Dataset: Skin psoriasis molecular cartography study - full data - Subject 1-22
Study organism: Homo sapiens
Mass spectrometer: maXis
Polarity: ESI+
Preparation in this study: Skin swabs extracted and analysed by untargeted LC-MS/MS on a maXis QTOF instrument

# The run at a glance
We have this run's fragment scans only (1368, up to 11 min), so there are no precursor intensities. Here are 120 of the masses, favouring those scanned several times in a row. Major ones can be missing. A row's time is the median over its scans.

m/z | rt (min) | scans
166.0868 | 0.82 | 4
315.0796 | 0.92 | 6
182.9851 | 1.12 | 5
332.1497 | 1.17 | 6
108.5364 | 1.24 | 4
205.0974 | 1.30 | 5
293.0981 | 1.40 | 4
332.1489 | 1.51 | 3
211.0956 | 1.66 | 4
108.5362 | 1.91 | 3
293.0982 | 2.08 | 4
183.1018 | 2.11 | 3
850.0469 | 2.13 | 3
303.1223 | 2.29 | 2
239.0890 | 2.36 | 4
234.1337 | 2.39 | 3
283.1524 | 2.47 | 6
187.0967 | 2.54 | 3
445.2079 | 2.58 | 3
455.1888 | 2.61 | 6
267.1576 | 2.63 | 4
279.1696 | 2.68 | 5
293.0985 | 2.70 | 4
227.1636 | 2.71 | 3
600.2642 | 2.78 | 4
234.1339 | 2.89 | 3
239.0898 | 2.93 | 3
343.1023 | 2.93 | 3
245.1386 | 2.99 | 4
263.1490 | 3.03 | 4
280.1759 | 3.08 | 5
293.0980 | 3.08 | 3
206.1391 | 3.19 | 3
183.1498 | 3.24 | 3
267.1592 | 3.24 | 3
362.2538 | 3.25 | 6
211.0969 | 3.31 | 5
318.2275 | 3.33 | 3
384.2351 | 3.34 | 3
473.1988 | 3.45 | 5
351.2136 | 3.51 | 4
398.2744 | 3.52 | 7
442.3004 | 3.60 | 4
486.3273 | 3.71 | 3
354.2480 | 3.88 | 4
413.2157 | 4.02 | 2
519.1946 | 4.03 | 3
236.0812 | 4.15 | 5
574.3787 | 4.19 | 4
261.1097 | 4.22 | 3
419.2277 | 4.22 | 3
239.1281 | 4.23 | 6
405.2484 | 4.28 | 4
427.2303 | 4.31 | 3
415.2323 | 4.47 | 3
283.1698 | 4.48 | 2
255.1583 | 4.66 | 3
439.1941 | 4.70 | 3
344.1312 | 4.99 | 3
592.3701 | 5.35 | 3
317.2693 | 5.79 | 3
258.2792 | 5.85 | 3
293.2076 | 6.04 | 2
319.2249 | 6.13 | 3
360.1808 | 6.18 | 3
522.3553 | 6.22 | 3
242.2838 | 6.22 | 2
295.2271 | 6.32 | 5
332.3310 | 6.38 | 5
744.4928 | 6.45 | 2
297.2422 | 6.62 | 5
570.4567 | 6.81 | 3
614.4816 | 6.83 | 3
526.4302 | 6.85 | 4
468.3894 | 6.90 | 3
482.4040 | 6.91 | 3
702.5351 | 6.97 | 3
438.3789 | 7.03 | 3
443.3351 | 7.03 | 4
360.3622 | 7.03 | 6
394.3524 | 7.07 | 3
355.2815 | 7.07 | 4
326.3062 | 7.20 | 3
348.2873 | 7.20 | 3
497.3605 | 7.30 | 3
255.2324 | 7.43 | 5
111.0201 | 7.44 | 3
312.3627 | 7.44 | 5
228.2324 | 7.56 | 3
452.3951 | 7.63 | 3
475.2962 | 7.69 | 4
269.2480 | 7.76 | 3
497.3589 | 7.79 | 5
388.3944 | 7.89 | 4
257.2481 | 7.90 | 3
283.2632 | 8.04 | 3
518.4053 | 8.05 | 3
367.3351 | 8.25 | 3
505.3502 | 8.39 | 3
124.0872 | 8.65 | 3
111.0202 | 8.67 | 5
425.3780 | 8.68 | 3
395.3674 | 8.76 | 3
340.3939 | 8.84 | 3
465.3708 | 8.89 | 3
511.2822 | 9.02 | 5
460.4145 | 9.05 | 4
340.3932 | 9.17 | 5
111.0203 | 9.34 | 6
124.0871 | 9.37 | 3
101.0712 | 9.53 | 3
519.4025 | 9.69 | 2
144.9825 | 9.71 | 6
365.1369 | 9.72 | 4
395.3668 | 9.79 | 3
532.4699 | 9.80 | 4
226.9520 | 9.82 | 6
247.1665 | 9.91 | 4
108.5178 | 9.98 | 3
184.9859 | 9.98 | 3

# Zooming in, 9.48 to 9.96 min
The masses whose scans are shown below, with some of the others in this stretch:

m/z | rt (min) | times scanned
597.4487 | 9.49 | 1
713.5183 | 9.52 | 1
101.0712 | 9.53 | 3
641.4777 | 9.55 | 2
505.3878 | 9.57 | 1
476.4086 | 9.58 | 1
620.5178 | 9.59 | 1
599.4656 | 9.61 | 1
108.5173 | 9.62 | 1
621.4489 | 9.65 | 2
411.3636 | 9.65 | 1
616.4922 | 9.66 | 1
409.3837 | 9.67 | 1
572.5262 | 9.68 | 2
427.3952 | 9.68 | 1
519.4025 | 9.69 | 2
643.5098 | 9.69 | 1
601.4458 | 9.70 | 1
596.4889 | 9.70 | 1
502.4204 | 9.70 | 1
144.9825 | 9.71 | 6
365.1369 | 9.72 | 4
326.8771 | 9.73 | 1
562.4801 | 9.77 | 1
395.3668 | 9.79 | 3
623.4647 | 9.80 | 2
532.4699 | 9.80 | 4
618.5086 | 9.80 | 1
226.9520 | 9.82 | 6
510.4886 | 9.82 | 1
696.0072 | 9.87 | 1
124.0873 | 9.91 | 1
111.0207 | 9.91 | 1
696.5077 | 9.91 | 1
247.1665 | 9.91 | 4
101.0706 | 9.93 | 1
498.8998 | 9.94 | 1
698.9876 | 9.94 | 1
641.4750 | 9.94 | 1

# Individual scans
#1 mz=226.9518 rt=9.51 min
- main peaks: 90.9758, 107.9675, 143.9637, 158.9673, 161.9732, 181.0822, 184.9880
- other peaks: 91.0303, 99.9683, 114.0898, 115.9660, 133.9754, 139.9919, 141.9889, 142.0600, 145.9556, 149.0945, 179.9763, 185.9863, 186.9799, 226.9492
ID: Reads as salt cluster ion. This scan alone may not settle the call.

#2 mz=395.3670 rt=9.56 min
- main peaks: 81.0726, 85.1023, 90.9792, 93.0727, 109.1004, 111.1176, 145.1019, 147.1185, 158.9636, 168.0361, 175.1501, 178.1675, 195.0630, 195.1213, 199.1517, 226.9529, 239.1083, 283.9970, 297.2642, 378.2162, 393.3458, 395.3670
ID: Small ions: 145.1019 C11H13+, 111.1176 C8H15+, 85.1023 C6H13+.

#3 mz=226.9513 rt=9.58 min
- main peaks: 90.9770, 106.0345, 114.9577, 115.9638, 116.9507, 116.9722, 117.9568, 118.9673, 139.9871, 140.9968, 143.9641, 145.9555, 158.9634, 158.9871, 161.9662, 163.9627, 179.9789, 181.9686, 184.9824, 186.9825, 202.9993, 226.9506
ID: Reads as salt cluster ion. This scan alone may not settle the call.

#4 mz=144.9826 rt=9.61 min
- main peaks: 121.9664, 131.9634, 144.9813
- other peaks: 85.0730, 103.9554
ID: Reads as inorganic or metal-containing ion.

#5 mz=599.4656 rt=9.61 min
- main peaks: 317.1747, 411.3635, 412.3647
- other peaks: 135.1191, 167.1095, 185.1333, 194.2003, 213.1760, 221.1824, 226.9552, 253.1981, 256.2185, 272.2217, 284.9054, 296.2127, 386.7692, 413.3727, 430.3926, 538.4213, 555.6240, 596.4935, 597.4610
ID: Tentative composition C38H63O5+. This scan alone may not settle the call.
Candidates for C38H62O5 [M+H]+, with the chance of each:
CCC(CCC(C)C1CCC2C3C(=O)C=C4CC(OC(=O)CCCCCCCC(=O)O)CCC4(C)C3CCC12C)C(C)C (in silico) 10%
other 90%
Peak assignments:
185.1333 C14H17+
317.1747 C19H25O4+
411.3635 C29H47O+

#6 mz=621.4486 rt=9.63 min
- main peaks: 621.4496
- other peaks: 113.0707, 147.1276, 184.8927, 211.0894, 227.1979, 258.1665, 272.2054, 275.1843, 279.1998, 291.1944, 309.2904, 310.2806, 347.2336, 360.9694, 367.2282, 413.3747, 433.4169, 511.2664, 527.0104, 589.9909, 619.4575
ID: Tentative composition C38H62NaO5+. Another ion of the same compound would help confirm this.

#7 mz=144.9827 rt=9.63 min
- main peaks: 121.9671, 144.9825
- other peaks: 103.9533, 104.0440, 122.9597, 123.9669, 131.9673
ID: Tentative composition C2H7ClO3P+. This scan alone may not settle the call. Much of the strong signal is not assigned to this ion.

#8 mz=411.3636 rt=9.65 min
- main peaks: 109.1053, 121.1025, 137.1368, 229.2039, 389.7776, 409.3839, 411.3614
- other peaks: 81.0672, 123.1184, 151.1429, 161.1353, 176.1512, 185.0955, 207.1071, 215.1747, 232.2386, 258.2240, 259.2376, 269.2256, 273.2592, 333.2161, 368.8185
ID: Unknown.

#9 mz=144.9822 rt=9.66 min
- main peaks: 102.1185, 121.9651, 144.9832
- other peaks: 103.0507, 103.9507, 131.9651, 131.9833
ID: Tentative composition C5H2N2NaS+. This scan alone may not settle the call. Much of the strong signal is not assigned to this ion.

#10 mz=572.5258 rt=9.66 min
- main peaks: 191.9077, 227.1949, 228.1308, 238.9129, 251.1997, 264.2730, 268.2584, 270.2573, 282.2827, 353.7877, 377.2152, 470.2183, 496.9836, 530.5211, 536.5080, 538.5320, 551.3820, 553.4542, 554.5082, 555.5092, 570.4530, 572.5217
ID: Tentative composition C34H70NO5+. Much of the strong signal is not assigned to this ion.

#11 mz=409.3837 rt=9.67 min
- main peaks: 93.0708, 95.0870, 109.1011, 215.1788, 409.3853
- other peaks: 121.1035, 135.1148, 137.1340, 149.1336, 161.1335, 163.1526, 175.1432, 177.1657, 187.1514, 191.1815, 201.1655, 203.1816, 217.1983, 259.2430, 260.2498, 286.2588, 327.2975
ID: Tentative composition C30H49+. Much of the strong signal is not assigned to this ion.

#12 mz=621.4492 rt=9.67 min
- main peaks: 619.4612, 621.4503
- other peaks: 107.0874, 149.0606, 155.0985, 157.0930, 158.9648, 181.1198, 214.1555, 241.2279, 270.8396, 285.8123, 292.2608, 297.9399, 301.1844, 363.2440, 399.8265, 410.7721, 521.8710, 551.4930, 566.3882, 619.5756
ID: Tentative composition C38H62NaO5+. Another ion of the same compound would help confirm this. Much of the strong signal is not assigned to this ion.

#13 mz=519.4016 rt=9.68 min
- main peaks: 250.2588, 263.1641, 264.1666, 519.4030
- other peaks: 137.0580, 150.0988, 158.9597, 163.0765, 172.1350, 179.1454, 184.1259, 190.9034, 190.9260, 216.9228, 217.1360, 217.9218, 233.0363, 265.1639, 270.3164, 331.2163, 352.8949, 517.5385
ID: Tentative composition C32H55O5+. This scan alone may not settle the call. Much of the strong signal is not assigned to this ion.

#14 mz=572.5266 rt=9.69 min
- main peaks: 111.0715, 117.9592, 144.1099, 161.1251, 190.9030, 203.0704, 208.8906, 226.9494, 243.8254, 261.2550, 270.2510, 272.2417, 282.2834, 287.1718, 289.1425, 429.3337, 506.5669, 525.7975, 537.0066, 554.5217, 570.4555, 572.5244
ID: Tentative composition C34H70NO5+. This scan alone may not settle the call. Much of the strong signal is not assigned to this ion.

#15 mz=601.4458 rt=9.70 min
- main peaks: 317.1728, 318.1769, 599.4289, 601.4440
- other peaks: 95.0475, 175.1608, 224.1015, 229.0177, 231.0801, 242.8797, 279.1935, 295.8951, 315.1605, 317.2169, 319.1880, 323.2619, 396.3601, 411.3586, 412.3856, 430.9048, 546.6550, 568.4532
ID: Tentative composition C37H61O6+.

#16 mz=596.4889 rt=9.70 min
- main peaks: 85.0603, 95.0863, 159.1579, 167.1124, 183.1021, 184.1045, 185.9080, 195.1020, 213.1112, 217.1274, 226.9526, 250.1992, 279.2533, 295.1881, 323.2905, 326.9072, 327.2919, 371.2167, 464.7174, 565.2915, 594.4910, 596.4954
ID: Tentative composition C35H66NO6+. Much of the strong signal is not assigned to this ion.

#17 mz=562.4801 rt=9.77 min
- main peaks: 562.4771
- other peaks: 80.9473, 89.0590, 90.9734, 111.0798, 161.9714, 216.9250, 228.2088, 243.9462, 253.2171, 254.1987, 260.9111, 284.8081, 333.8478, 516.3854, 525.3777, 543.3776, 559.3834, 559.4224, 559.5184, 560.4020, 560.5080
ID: The ion is C33H65NNaO4+. Another ion of the same compound would help confirm this.

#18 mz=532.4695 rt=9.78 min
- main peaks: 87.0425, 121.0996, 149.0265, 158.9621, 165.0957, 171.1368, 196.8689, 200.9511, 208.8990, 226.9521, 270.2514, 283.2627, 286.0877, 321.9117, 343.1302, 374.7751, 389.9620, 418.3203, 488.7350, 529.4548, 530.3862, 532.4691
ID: The ion is C32H63NNaO3+. Another ion of the same compound would help confirm this. Much of the strong signal is not assigned to this ion.

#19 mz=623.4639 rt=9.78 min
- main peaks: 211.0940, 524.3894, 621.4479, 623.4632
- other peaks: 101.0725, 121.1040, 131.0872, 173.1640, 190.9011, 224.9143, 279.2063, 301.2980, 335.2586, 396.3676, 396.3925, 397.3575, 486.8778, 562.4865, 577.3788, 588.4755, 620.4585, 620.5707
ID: Tentative composition C38H64NaO5+. Another ion of the same compound would help confirm this. Much of the strong signal is not assigned to this ion.

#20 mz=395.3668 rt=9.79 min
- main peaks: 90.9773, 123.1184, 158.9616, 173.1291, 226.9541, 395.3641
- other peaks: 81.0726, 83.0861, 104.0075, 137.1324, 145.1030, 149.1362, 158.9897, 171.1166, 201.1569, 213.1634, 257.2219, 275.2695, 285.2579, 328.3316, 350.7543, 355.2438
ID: Small ions: 171.1166 C13H15+, 137.1324 C10H17+, 83.0861 C6H11+.

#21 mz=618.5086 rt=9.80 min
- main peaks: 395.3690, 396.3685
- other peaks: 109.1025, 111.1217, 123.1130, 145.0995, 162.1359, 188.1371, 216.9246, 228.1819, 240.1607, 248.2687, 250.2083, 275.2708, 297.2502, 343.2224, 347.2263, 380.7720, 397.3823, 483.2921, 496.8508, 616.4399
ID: Tentative composition C38H68NO5+. This scan alone may not settle the call. Much of the strong signal is not assigned to this ion.

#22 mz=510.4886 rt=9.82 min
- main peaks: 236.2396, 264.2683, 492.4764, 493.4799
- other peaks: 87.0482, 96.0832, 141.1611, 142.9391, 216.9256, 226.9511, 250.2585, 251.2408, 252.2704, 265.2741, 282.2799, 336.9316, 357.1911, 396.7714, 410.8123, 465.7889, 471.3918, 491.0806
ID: The fragments point to ceramide: Cer 18:1;O2/14:0, C32H63NO3, [M+H]+.
Peak assignments:
264.2683 C18H34N+
282.2799 C18H36NO+
492.4764 C32H62NO2+

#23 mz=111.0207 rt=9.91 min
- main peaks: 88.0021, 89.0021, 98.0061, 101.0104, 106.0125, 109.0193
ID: Tentative composition C2H8O3P+. This scan alone may not settle the call. Much of the strong signal is not assigned to this ion.

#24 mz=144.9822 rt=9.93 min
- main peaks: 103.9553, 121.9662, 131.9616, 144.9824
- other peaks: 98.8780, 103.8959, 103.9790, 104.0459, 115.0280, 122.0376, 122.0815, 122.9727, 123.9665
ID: Tentative composition C5H2N2NaS+. This scan alone may not settle the call. Much of the strong signal is not assigned to this ion.

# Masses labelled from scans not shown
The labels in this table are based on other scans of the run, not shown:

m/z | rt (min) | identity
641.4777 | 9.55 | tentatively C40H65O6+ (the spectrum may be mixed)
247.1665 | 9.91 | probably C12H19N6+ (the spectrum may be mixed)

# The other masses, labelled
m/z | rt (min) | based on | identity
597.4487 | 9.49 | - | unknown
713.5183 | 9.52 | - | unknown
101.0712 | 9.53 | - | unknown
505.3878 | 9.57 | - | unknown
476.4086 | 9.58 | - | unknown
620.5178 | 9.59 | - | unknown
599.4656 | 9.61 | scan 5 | tentatively C38H63O5+
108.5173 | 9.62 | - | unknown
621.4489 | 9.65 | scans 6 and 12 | tentatively C38H62NaO5+
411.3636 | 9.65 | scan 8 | unknown
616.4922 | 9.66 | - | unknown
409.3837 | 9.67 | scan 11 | tentatively C30H49+ (the spectrum may be mixed)
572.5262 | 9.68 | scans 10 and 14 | tentatively C34H70NO5+ (the spectrum may be mixed)
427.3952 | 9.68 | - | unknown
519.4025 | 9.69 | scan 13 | tentatively C32H55O5+ (the spectrum may be mixed)
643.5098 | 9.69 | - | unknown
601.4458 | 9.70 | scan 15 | tentatively C37H61O6+
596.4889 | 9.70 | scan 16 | tentatively C35H66NO6+ (the spectrum may be mixed)
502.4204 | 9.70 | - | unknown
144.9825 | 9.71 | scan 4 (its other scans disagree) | probably an inorganic or metal-containing ion
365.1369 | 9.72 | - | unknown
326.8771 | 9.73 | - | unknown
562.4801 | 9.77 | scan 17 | probably C33H65NNaO4+
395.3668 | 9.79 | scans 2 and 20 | unknown
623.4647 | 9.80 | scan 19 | tentatively C38H64NaO5+ (the spectrum may be mixed)
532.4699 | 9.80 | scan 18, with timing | probably [M+Na]+ of the molecule that gives 510.4886 (Cer 18:1;O2/14:0)
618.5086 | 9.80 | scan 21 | tentatively C38H68NO5+ (the spectrum may be mixed)
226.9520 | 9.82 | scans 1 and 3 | probably a salt cluster ion
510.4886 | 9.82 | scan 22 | Cer 18:1;O2/14:0, C32H63NO3 [M+H]+
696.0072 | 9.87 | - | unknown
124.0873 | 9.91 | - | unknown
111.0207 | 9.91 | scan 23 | tentatively C2H8O3P+ (the spectrum may be mixed)
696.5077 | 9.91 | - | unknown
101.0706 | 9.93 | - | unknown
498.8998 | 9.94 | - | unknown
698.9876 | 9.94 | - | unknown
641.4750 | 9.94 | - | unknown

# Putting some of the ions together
- At 9.82 min, 2 masses probably come from one molecule, Cer 18:1;O2/14:0 (C32H63NO3): 510.4886 [M+H]+ and 532.4699 [M+Na]+.